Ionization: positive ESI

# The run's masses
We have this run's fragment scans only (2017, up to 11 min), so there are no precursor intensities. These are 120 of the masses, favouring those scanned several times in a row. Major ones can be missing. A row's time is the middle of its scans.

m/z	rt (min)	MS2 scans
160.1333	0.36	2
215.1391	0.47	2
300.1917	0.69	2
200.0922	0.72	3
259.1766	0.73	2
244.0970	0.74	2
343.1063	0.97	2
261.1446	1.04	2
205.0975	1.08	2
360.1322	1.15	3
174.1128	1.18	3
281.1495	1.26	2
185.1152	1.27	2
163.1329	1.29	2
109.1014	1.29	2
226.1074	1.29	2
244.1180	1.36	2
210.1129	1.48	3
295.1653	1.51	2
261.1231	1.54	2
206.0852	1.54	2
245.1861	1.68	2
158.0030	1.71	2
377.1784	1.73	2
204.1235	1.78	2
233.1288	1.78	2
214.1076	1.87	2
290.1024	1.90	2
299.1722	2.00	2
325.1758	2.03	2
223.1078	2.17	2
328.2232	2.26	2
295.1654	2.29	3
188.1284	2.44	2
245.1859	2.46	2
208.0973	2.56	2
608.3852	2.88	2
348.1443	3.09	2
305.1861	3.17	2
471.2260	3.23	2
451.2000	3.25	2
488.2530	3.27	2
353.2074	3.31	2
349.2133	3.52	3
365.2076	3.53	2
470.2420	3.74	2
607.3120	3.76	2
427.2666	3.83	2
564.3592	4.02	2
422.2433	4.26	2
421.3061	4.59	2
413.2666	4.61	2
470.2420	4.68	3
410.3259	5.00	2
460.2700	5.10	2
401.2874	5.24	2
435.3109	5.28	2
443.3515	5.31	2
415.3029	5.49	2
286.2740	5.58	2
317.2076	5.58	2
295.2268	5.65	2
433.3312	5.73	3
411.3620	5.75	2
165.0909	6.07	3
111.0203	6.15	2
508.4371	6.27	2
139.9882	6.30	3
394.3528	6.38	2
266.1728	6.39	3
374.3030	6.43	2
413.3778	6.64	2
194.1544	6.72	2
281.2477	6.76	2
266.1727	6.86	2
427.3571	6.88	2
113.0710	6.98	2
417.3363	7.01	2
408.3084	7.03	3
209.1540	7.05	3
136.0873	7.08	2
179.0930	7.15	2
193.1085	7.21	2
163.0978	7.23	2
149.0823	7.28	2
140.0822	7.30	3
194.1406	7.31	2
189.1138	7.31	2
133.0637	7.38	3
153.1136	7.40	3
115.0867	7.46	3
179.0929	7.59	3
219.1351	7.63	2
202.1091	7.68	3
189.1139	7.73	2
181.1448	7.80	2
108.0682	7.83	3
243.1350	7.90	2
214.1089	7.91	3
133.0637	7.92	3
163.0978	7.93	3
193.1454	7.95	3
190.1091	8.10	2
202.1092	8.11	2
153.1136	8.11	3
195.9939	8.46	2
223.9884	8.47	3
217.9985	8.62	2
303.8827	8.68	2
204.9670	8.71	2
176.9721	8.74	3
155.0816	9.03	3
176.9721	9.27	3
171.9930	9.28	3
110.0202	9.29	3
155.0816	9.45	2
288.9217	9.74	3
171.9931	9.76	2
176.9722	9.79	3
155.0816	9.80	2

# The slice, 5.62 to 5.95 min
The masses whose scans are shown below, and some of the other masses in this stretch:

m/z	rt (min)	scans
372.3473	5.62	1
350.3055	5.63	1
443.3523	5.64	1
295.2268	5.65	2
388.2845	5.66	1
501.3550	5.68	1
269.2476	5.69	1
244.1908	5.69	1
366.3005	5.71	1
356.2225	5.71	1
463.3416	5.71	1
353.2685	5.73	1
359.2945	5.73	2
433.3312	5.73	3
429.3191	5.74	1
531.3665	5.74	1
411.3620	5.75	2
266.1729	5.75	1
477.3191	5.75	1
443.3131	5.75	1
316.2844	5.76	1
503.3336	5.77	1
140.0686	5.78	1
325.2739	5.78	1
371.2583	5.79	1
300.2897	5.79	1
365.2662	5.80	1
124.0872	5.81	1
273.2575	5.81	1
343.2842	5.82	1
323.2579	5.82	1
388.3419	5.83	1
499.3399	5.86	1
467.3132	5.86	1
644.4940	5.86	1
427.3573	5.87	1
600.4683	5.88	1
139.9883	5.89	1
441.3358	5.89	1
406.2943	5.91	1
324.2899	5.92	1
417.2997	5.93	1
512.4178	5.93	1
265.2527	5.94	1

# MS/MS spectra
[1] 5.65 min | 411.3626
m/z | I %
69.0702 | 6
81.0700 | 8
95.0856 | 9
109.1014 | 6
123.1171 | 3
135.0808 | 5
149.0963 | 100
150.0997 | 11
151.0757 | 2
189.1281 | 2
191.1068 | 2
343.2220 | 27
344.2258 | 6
Tentatively CC(C)=CCCC(C)CCCC(C)=CCCC1(C)CCc2cc(C)c(C)c(C)c2O1 or a related isomer (C29H46O, [M+H]+). Estimated probability 0.51. Likely class: Prenol lipids.
Peak formulas, by exact mass: m/z 149.0963 C10H13O+ | m/z 135.0808 C9H11O+ | m/z 109.1014 C8H13+ | m/z 95.0856 C7H11+ | m/z 81.0700 C6H9+ | m/z 69.0702 C5H9+
Candidates for C29H46O [M+H]+, with the chance of each: CC(C)=CCCC(C)CCCC(C)=CCCC1(C)CCc2cc(C)c(C)c(C)c2O1, p=0.27 | CC(C)=CCCC(C)=CCCC(C)CCCC1(C)CCc2c(C)cc(C)c(C)c2O1 (in silico), p=0.13 | not listed, p=0.60

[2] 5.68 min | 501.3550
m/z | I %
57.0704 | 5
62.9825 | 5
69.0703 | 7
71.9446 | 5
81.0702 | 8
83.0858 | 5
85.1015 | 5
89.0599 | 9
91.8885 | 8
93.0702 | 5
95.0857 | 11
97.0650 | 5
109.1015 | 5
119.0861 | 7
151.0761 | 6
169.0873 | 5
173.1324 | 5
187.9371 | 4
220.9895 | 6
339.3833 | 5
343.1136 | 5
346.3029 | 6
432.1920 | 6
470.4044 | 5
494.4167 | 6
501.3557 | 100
Likely formula C29H50O5 ([M+Na]+, ion C29H50NaO5+). Estimated probability 0.92. Likely class: Prenol lipids. This ion alone may not settle the call.
Peak formulas, by exact mass: m/z 501.3557 precursor | m/z 173.1324 C13H17+ | m/z 151.0761 C9H11O2+ | m/z 119.0861 C9H11+ | m/z 109.1015 C8H13+ | m/z 97.0650 C6H9O+ | m/z 95.0857 C7H11+ | m/z 93.0702 C7H9+ | m/z 85.1015 C6H13+ | m/z 83.0858 C6H11+ | m/z 81.0702 C6H9+ | m/z 69.0703 C5H9+ | m/z 57.0704 C4H9+

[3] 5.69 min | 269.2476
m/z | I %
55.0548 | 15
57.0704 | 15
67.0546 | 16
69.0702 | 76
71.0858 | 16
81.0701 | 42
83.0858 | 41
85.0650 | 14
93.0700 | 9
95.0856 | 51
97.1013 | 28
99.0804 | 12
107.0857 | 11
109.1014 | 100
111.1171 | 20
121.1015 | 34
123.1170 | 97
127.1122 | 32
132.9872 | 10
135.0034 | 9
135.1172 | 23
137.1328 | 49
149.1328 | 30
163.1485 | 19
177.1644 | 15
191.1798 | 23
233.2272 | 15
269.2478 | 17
Ion formula C17H33O2+; adduct and structure open. Estimated probability 1.00.
Peak formulas, by exact mass: m/z 269.2478 precursor | m/z 233.2272 C17H29+ (loss of 2 H2O) | m/z 191.1798 C14H23+ | m/z 137.1328 C10H17+ | m/z 135.1172 C10H15+ | m/z 127.1122 C8H15O+ | m/z 123.1170 C9H15+ | m/z 121.1015 C9H13+ | m/z 111.1171 C8H15+ | m/z 109.1014 C8H13+ | m/z 107.0857 C8H11+ | m/z 99.0804 C6H11O+ | m/z 97.1013 C7H13+ | m/z 95.0856 C7H11+ | m/z 93.0700 C7H9+ | m/z 85.0650 C5H9O+ | m/z 83.0858 C6H11+ | m/z 81.0701 C6H9+ | m/z 71.0858 C5H11+ | m/z 69.0702 C5H9+ | m/z 67.0546 C5H7+ | m/z 57.0704 C4H9+ | m/z 55.0548 C4H7+

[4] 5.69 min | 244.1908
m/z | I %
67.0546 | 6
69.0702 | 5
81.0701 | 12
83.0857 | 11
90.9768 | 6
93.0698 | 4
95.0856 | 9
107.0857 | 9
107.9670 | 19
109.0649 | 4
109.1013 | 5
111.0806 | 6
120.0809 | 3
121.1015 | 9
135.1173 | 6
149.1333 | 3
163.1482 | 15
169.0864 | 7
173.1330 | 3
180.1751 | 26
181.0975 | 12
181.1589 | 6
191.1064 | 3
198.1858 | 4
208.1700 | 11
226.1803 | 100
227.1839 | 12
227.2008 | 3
Likely formula C13H25NO3 ([M+H]+, ion C13H26NO3+). Estimated probability 0.94. Likely class: Fatty Acyls.
Peak formulas, by exact mass: m/z 226.1803 C13H24NO2+ (loss of H2O) | m/z 208.1700 C13H22NO+ (loss of 2 H2O) | m/z 198.1858 C12H24NO+ (loss of CH2O2) | m/z 181.1589 C12H21O+ (loss of CH5NO2) | m/z 180.1751 C12H22N+ (loss of CH2O2 + H2O) | m/z 163.1482 C12H19+ | m/z 135.1173 C10H15+ | m/z 121.1015 C9H13+ | m/z 111.0806 C7H11O+ | m/z 109.1013 C8H13+ | m/z 109.0649 C7H9O+ | m/z 107.0857 C8H11+ | m/z 95.0856 C7H11+ | m/z 83.0857 C6H11+ | m/z 81.0701 C6H9+ | m/z 69.0702 C5H9+ | m/z 67.0546 C5H7+
Candidates for C13H25NO3 [M+H]+, with the chance of each: 13-amino-13-oxotridecanoic acid, NC(=O)CCCCCCCCCCCC(=O)O (in silico), p=0.21 | not listed, p=0.79

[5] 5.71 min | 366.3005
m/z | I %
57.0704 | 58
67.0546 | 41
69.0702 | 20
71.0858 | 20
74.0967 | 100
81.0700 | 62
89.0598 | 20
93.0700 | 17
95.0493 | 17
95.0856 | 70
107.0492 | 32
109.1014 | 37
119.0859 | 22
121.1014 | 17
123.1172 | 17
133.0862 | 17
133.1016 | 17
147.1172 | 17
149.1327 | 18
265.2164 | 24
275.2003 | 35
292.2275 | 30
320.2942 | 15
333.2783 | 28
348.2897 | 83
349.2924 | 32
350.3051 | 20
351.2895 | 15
A weak lead: FA 18:3;O2 amide of isobutylamine, C22H39NO3, [M+H]+. Estimated probability 0.75.
Peak formulas, by exact mass: m/z 348.2897 C22H38NO2+ (loss of H2O) | m/z 292.2275 C18H30NO2+ (loss of C4H10O) | m/z 265.2164 C17H29O2+ | m/z 149.1327 C11H17+ | m/z 147.1172 C11H15+ | m/z 133.1016 C10H13+ | m/z 123.1172 C9H15+ | m/z 121.1014 C9H13+ | m/z 119.0859 C9H11+ | m/z 109.1014 C8H13+ | m/z 107.0492 C7H7O+ | m/z 95.0856 C7H11+ | m/z 95.0493 C6H7O+ | m/z 93.0700 C7H9+ | m/z 81.0700 C6H9+ | m/z 74.0967 C4H12N+ | m/z 71.0858 C5H11+ | m/z 69.0702 C5H9+ | m/z 67.0546 C5H7+ | m/z 57.0704 C4H9+

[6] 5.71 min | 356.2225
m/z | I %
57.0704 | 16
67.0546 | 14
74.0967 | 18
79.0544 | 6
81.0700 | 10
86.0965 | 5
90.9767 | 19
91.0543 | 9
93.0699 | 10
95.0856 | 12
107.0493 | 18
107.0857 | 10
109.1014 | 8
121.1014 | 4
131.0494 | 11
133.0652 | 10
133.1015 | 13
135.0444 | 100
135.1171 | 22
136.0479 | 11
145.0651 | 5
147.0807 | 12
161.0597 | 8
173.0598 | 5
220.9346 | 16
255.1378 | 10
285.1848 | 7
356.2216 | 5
Ion formula C22H30NO3+; adduct and structure open. Estimated probability 1.00. Likely class: Benzodioxoles.
Peak formulas, by exact mass: m/z 356.2216 precursor | m/z 285.1848 C19H25O2+ (loss of C3H5NO) | m/z 255.1378 C17H19O2+ | m/z 173.0598 C11H9O2+ | m/z 161.0597 C10H9O2+ | m/z 147.0807 C10H11O+ | m/z 145.0651 C10H9O+ | m/z 135.1171 C10H15+ | m/z 135.0444 C8H7O2+ | m/z 133.1015 C10H13+ | m/z 133.0652 C9H9O+ | m/z 131.0494 C9H7O+ | m/z 121.1014 C9H13+ | m/z 109.1014 C8H13+ | m/z 107.0857 C8H11+ | m/z 107.0493 C7H7O+ | m/z 95.0856 C7H11+ | m/z 93.0699 C7H9+ | m/z 91.0543 C7H7+ | m/z 86.0965 C5H12N+ | m/z 81.0700 C6H9+ | m/z 79.0544 C6H7+ | m/z 74.0967 C4H12N+ | m/z 67.0546 C5H7+ | m/z 57.0704 C4H9+

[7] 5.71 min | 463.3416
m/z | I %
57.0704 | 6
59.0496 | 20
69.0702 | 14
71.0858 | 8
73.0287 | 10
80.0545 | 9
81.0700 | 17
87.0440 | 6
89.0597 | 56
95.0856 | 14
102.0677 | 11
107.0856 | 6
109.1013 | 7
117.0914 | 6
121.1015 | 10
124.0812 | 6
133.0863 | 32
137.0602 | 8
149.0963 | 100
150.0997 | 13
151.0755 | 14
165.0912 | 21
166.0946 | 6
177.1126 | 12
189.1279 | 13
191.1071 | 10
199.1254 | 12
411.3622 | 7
Best ion formula, uncertain: C28H47O5+. Estimated probability 0.77.
Peak formulas, by exact mass: m/z 191.1071 C12H15O2+ | m/z 189.1279 C13H17O+ | m/z 165.0912 C10H13O2+ | m/z 151.0755 C9H11O2+ | m/z 149.0963 C10H13O+ | m/z 137.0602 C8H9O2+ | m/z 121.1015 C9H13+ | m/z 117.0914 C6H13O2+ | m/z 109.1013 C8H13+ | m/z 107.0856 C8H11+ | m/z 95.0856 C7H11+ | m/z 87.0440 C4H7O2+ | m/z 81.0700 C6H9+ | m/z 73.0287 C3H5O2+ | m/z 71.0858 C5H11+ | m/z 69.0702 C5H9+ | m/z 59.0496 C3H7O+ | m/z 57.0704 C4H9+

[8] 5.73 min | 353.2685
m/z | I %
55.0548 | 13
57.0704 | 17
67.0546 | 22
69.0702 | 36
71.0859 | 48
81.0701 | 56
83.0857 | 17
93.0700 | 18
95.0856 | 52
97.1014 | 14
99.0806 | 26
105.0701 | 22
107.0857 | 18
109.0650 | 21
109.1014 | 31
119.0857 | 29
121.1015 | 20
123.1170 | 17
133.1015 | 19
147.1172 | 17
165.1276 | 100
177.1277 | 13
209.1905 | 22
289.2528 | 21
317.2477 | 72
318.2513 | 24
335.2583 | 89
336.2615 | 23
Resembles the [M+H]+ spectrum of FA 18:2;O (m/z 297.2424); the precursor differs by +C3H4O. That gives C21H36O4 ([M+H]+). The formula is firmer than the structure.
Peak formulas, by exact mass: m/z 335.2583 C21H35O3+ (loss of H2O) | m/z 317.2477 C21H33O2+ (loss of 2 H2O) | m/z 289.2528 C20H33O+ (loss of CH2O2 + H2O) | m/z 177.1277 C12H17O+ | m/z 165.1276 C11H17O+ | m/z 147.1172 C11H15+ | m/z 133.1015 C10H13+ | m/z 123.1170 C9H15+ | m/z 121.1015 C9H13+ | m/z 119.0857 C9H11+ | m/z 109.1014 C8H13+ | m/z 107.0857 C8H11+ | m/z 105.0701 C8H9+ | m/z 99.0806 C6H11O+ | m/z 97.1014 C7H13+ | m/z 95.0856 C7H11+ | m/z 93.0700 C7H9+ | m/z 83.0857 C6H11+ | m/z 81.0701 C6H9+ | m/z 71.0859 C5H11+ | m/z 69.0702 C5H9+ | m/z 67.0546 C5H7+ | m/z 57.0704 C4H9+ | m/z 55.0548 C4H7+

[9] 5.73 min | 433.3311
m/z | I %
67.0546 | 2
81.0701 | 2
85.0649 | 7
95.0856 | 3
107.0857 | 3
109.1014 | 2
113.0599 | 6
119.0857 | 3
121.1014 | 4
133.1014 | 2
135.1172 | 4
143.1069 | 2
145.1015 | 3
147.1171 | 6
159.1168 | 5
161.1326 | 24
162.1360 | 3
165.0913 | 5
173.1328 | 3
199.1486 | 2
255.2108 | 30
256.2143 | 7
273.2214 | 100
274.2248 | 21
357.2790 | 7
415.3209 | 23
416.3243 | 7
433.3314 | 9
Likely formula C27H44O4 ([M+H]+, ion C27H45O4+). Estimated probability 0.96.
Peak formulas, by exact mass: m/z 433.3314 precursor | m/z 415.3209 C27H43O3+ (loss of H2O) | m/z 357.2790 C24H37O2+ (loss of C3H8O2) | m/z 273.2214 C19H29O+ | m/z 255.2108 C19H27+ | m/z 165.0913 C10H13O2+ | m/z 161.1326 C12H17+ | m/z 159.1168 C12H15+ | m/z 147.1171 C11H15+ | m/z 113.0599 C6H9O2+ | m/z 85.0649 C5H9O+

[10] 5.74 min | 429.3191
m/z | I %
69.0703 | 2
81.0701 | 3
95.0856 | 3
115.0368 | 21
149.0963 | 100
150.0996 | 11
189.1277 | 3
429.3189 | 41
Likely formula C22H46O6 ([M+Na]+, ion C22H46NaO6+). Estimated probability 0.73.
Peak formulas, by exact mass: m/z 429.3189 precursor | m/z 149.0963 C10H13O+ | m/z 115.0368 C3H8NaO3+

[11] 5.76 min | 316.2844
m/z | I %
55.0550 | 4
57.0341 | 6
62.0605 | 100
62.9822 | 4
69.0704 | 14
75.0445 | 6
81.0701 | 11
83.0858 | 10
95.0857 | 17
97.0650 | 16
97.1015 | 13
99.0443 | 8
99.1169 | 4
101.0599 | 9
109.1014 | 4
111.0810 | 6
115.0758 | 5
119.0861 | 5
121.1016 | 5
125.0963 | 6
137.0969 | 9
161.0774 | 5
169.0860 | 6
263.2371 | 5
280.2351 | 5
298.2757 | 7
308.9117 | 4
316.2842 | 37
Likely formula C18H37NO3 ([M+H]+, ion C18H38NO3+). Estimated probability 0.84.
Peak formulas, by exact mass: m/z 316.2842 precursor | m/z 263.2371 C18H31O+ (loss of 2 H2O + NH3) | m/z 137.0969 C9H13O+ | m/z 125.0963 C8H13O+ | m/z 121.1016 C9H13+ | m/z 119.0861 C9H11+ | m/z 115.0758 C6H11O2+ | m/z 111.0810 C7H11O+ | m/z 109.1014 C8H13+ | m/z 101.0599 C5H9O2+ | m/z 99.1169 C7H15+ | m/z 99.0443 C5H7O2+ | m/z 97.1015 C7H13+ | m/z 97.0650 C6H9O+ | m/z 95.0857 C7H11+ | m/z 83.0858 C6H11+ | m/z 81.0701 C6H9+ | m/z 75.0445 C3H7O2+ | m/z 69.0704 C5H9+ | m/z 62.0605 C2H8NO+ | m/z 57.0341 C3H5O+ | m/z 55.0550 C4H7+
Candidates for C18H37NO3 [M+H]+, with the chance of each: O=C(CCCCCCCCCCCCCCCO)NCCO (in silico), p=0.13 | NCCOC(=O)CCCCCCCCCCCCCCCO (in silico), p=0.04 | not listed, p=0.83

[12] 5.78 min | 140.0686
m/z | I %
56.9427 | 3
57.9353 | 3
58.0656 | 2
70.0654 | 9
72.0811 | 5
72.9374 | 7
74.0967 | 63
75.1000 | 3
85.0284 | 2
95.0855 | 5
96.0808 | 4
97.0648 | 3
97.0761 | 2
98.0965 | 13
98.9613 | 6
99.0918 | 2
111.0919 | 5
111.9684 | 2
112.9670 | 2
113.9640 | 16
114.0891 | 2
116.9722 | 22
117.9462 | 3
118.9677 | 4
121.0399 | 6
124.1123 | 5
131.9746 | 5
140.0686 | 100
Low-mass fragments fit 72.0811 C4H10N+, 70.0654 C4H8N+.

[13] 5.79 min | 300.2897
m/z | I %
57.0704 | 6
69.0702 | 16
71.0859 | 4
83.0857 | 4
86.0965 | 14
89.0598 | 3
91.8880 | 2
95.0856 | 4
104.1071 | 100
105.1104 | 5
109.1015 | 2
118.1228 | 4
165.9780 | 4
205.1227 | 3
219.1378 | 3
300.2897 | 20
Likely formula C18H37NO2 ([M+H]+, ion C18H38NO2+). Estimated probability 0.95.
Peak formulas, by exact mass: m/z 300.2897 precursor | m/z 104.1071 C5H14NO+ | m/z 95.0856 C7H11+ | m/z 86.0965 C5H12N+ | m/z 69.0702 C5H9+ | m/z 57.0704 C4H9+

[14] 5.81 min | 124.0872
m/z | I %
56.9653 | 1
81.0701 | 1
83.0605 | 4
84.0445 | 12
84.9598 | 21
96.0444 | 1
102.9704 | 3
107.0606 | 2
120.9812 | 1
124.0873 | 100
Best ion formula, uncertain: C6H10N3+. The call may need more than this one scan.

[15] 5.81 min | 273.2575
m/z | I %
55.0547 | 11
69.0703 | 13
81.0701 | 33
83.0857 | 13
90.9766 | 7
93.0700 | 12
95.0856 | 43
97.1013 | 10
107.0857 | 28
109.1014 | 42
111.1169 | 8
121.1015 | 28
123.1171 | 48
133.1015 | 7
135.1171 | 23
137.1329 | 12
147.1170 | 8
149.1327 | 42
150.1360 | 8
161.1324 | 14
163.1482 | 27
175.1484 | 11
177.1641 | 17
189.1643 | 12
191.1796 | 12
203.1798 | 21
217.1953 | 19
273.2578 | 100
Ion formula C20H33+; adduct and structure open. Estimated probability 1.00.
Peak formulas, by exact mass: m/z 273.2578 precursor | m/z 217.1953 C16H25+ (loss of C4H8) | m/z 203.1798 C15H23+ (loss of C5H10) | m/z 191.1796 C14H23+ (loss of C6H10) | m/z 189.1643 C14H21+ (loss of C6H12) | m/z 177.1641 C13H21+ (loss of C7H12) | m/z 175.1484 C13H19+ (loss of C7H14) | m/z 163.1482 C12H19+ | m/z 161.1324 C12H17+ | m/z 149.1327 C11H17+ | m/z 147.1170 C11H15+ | m/z 137.1329 C10H17+ | m/z 135.1171 C10H15+ | m/z 133.1015 C10H13+ | m/z 123.1171 C9H15+ | m/z 121.1015 C9H13+ | m/z 111.1169 C8H15+ | m/z 109.1014 C8H13+ | m/z 107.0857 C8H11+ | m/z 97.1013 C7H13+ | m/z 95.0856 C7H11+ | m/z 93.0700 C7H9+ | m/z 83.0857 C6H11+ | m/z 81.0701 C6H9+ | m/z 69.0703 C5H9+ | m/z 55.0547 C4H7+

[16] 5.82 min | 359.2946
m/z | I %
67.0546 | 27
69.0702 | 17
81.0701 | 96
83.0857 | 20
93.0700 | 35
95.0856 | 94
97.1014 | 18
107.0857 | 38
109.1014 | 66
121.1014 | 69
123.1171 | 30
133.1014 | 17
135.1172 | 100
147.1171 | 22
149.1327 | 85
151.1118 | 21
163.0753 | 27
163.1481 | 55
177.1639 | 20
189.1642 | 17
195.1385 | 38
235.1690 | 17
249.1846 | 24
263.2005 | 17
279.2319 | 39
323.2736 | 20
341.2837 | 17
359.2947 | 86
[M+H-H2O]+ of Lithocholic acid (C24H40O3); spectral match. CC(CCC(=O)O)C1CCC2C3CCC4CC(O)CCC4(C)C3CCC12C. (Lipids and lipid-like molecules / Steroids and steroid derivatives).
Peak formulas, by exact mass: m/z 359.2947 precursor | m/z 341.2837 C24H37O+ (loss of H2O) | m/z 323.2736 C24H35+ (loss of 2 H2O) | m/z 263.2005 C17H27O2+ (loss of C7H12) | m/z 249.1846 C16H25O2+ | m/z 235.1690 C15H23O2+ | m/z 195.1385 C12H19O2+ | m/z 189.1642 C14H21+ | m/z 177.1639 C13H21+ | m/z 163.1481 C12H19+ | m/z 149.1327 C11H17+ | m/z 147.1171 C11H15+ | m/z 135.1172 C10H15+ | m/z 133.1014 C10H13+ | m/z 123.1171 C9H15+ | m/z 121.1014 C9H13+ | m/z 109.1014 C8H13+ | m/z 107.0857 C8H11+ | m/z 97.1014 C7H13+ | m/z 95.0856 C7H11+ | m/z 93.0700 C7H9+ | m/z 83.0857 C6H11+ | m/z 81.0701 C6H9+ | m/z 69.0702 C5H9+ | m/z 67.0546 C5H7+

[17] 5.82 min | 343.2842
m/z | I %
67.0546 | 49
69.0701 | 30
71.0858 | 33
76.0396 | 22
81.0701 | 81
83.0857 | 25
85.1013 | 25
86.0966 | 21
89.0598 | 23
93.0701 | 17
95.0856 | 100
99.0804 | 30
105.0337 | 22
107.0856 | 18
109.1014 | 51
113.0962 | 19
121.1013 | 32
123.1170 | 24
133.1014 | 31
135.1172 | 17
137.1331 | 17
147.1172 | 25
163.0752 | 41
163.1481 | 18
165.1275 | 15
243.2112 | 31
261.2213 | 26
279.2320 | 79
Formula C20H38O4 ([M+H]+), rings plus double bonds: 2. No structure assigned.
Peak formulas, by exact mass: m/z 279.2320 C18H31O2+ | m/z 261.2213 C18H29O+ | m/z 243.2112 C18H27+ | m/z 165.1275 C11H17O+ | m/z 163.1481 C12H19+ | m/z 147.1172 C11H15+ | m/z 137.1331 C10H17+ | m/z 135.1172 C10H15+ | m/z 133.1014 C10H13+ | m/z 123.1170 C9H15+ | m/z 121.1013 C9H13+ | m/z 113.0962 C7H13O+ | m/z 109.1014 C8H13+ | m/z 107.0856 C8H11+ | m/z 105.0337 C7H5O+ | m/z 99.0804 C6H11O+ | m/z 95.0856 C7H11+ | m/z 93.0701 C7H9+ | m/z 85.1013 C6H13+ | m/z 83.0857 C6H11+ | m/z 81.0701 C6H9+ | m/z 71.0858 C5H11+ | m/z 69.0701 C5H9+ | m/z 67.0546 C5H7+

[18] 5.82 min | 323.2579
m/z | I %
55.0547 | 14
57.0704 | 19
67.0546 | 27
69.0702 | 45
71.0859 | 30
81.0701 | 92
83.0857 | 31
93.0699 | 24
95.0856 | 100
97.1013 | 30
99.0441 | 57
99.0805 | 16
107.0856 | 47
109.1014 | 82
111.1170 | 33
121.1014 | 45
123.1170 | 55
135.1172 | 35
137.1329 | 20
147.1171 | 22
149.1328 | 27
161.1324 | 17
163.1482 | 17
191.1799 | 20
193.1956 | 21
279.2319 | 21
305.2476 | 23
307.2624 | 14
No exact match. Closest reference: FA 18:2;O ([M+H-H2O]+ 279.2319), shifted by +44.0262 (+C2H4O). That gives C20H35O3+. Treat the relationship as a lead only.
Peak formulas, by exact mass: m/z 305.2476 C20H33O2+ (loss of H2O) | m/z 279.2319 C18H31O2+ (loss of C2H4O) | m/z 163.1482 C12H19+ | m/z 161.1324 C12H17+ | m/z 149.1328 C11H17+ | m/z 147.1171 C11H15+ | m/z 137.1329 C10H17+ | m/z 135.1172 C10H15+ | m/z 123.1170 C9H15+ | m/z 121.1014 C9H13+ | m/z 111.1170 C8H15+ | m/z 109.1014 C8H13+ | m/z 107.0856 C8H11+ | m/z 99.0805 C6H11O+ | m/z 99.0441 C5H7O2+ | m/z 97.1013 C7H13+ | m/z 95.0856 C7H11+ | m/z 93.0699 C7H9+ | m/z 83.0857 C6H11+ | m/z 81.0701 C6H9+ | m/z 71.0859 C5H11+ | m/z 69.0702 C5H9+ | m/z 67.0546 C5H7+ | m/z 57.0704 C4H9+ | m/z 55.0547 C4H7+

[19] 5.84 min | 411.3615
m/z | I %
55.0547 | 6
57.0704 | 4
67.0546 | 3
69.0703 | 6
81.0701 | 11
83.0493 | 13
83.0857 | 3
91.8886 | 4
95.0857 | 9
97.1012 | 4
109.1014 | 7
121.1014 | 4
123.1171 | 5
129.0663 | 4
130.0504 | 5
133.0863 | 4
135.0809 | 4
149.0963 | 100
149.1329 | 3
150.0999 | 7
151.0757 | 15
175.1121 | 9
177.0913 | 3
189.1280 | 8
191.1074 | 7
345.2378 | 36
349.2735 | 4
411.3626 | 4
Best ion formula, uncertain: C29H47O+. Estimated probability 0.70.
Peak formulas, by exact mass: m/z 411.3626 precursor | m/z 189.1280 C13H17O+ | m/z 175.1121 C12H15O+ | m/z 149.0963 C10H13O+ | m/z 135.0809 C9H11O+ | m/z 123.1171 C9H15+ | m/z 121.1014 C9H13+ | m/z 109.1014 C8H13+ | m/z 95.0857 C7H11+ | m/z 83.0493 C5H7O+ | m/z 81.0701 C6H9+ | m/z 69.0703 C5H9+ | m/z 57.0704 C4H9+ | m/z 55.0547 C4H7+

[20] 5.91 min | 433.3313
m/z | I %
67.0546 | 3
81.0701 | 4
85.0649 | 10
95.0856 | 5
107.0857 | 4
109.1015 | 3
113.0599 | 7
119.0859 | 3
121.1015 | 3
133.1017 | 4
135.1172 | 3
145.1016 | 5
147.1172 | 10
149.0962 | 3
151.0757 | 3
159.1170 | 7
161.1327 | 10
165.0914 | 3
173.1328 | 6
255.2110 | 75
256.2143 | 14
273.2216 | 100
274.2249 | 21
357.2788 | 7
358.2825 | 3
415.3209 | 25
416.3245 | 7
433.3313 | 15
Tentatively Barbourgenin, CC1C2C(CC3C4CCC5CC(O)CCC5(C)C4CCC32C)OC12CCC(CO)CO2 or a related isomer (C27H44O4, [M+H]+). Estimated probability 0.50.
Peak formulas, by exact mass: m/z 433.3313 precursor | m/z 415.3209 C27H43O3+ (loss of H2O) | m/z 357.2788 C24H37O2+ (loss of C3H8O2) | m/z 273.2216 C19H29O+ | m/z 255.2110 C19H27+ | m/z 173.1328 C13H17+ | m/z 161.1327 C12H17+ | m/z 159.1170 C12H15+ | m/z 147.1172 C11H15+ | m/z 145.1016 C11H13+ | m/z 133.1017 C10H13+ | m/z 113.0599 C6H9O2+ | m/z 95.0856 C7H11+ | m/z 85.0649 C5H9O+ | m/z 81.0701 C6H9+

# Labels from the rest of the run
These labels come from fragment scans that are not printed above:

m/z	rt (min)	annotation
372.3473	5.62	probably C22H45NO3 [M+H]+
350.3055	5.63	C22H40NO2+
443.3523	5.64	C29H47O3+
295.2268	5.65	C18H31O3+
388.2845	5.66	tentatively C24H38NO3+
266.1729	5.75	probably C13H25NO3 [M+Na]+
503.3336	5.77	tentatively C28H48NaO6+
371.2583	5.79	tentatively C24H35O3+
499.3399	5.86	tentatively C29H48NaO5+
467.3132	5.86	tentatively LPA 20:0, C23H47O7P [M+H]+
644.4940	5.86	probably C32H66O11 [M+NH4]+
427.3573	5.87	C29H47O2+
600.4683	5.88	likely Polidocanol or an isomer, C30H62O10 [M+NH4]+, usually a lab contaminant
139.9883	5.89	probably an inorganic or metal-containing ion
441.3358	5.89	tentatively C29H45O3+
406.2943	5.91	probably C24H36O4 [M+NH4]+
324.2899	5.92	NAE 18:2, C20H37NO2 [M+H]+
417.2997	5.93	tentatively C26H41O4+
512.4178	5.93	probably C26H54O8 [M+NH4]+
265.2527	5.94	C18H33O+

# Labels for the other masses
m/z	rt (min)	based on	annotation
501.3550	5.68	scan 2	probably C29H50O5 [M+Na]+
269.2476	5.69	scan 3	C17H33O2+
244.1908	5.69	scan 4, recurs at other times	probably C13H25NO3 [M+H]+ (perhaps background, or a peak's tail)
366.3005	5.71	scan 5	tentatively FA 18:3;O2 amide of isobutylamine, C22H39NO3 [M+H]+
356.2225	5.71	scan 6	C22H30NO3+
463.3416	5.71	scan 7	tentatively C28H47O5+
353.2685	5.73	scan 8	probably C21H36O4 [M+H]+
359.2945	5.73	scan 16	putatively Lithocholic acid, C24H40O3 [M+H-H2O]+
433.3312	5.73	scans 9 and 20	tentatively Barbourgenin or an isomer, C27H44O4 [M+H]+
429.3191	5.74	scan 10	probably C22H46O6 [M+Na]+
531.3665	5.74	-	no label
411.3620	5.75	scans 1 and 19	tentatively CC(C)=CCCC(C)CCCC(C)=CCCC1(C)CCc2cc(C)c(C)c(C)c2O1 or an isomer, C29H46O [M+H]+
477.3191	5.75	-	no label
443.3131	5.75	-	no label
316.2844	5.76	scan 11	probably C18H37NO3 [M+H]+
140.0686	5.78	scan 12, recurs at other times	no label (perhaps background, or a peak's tail)
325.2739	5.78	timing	probably [M+H-H2O]+ of the molecule that gives 343.2842 (C20H38O4)
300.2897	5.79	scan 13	probably C18H37NO2 [M+H]+
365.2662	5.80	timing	probably [M+Na]+ of the molecule that gives 343.2842 (C20H38O4)
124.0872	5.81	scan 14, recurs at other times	tentatively C6H10N3+ (perhaps background, or a peak's tail)
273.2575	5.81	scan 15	C20H33+
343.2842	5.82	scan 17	probably C20H38O4 [M+H]+
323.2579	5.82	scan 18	C20H35O3+
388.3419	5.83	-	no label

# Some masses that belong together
- At 5.82 min, 3 masses probably come from one molecule, C20H38O4: 343.2842 [M+H]+, 365.2662 [M+Na]+ and 325.2739 [M+H-H2O]+.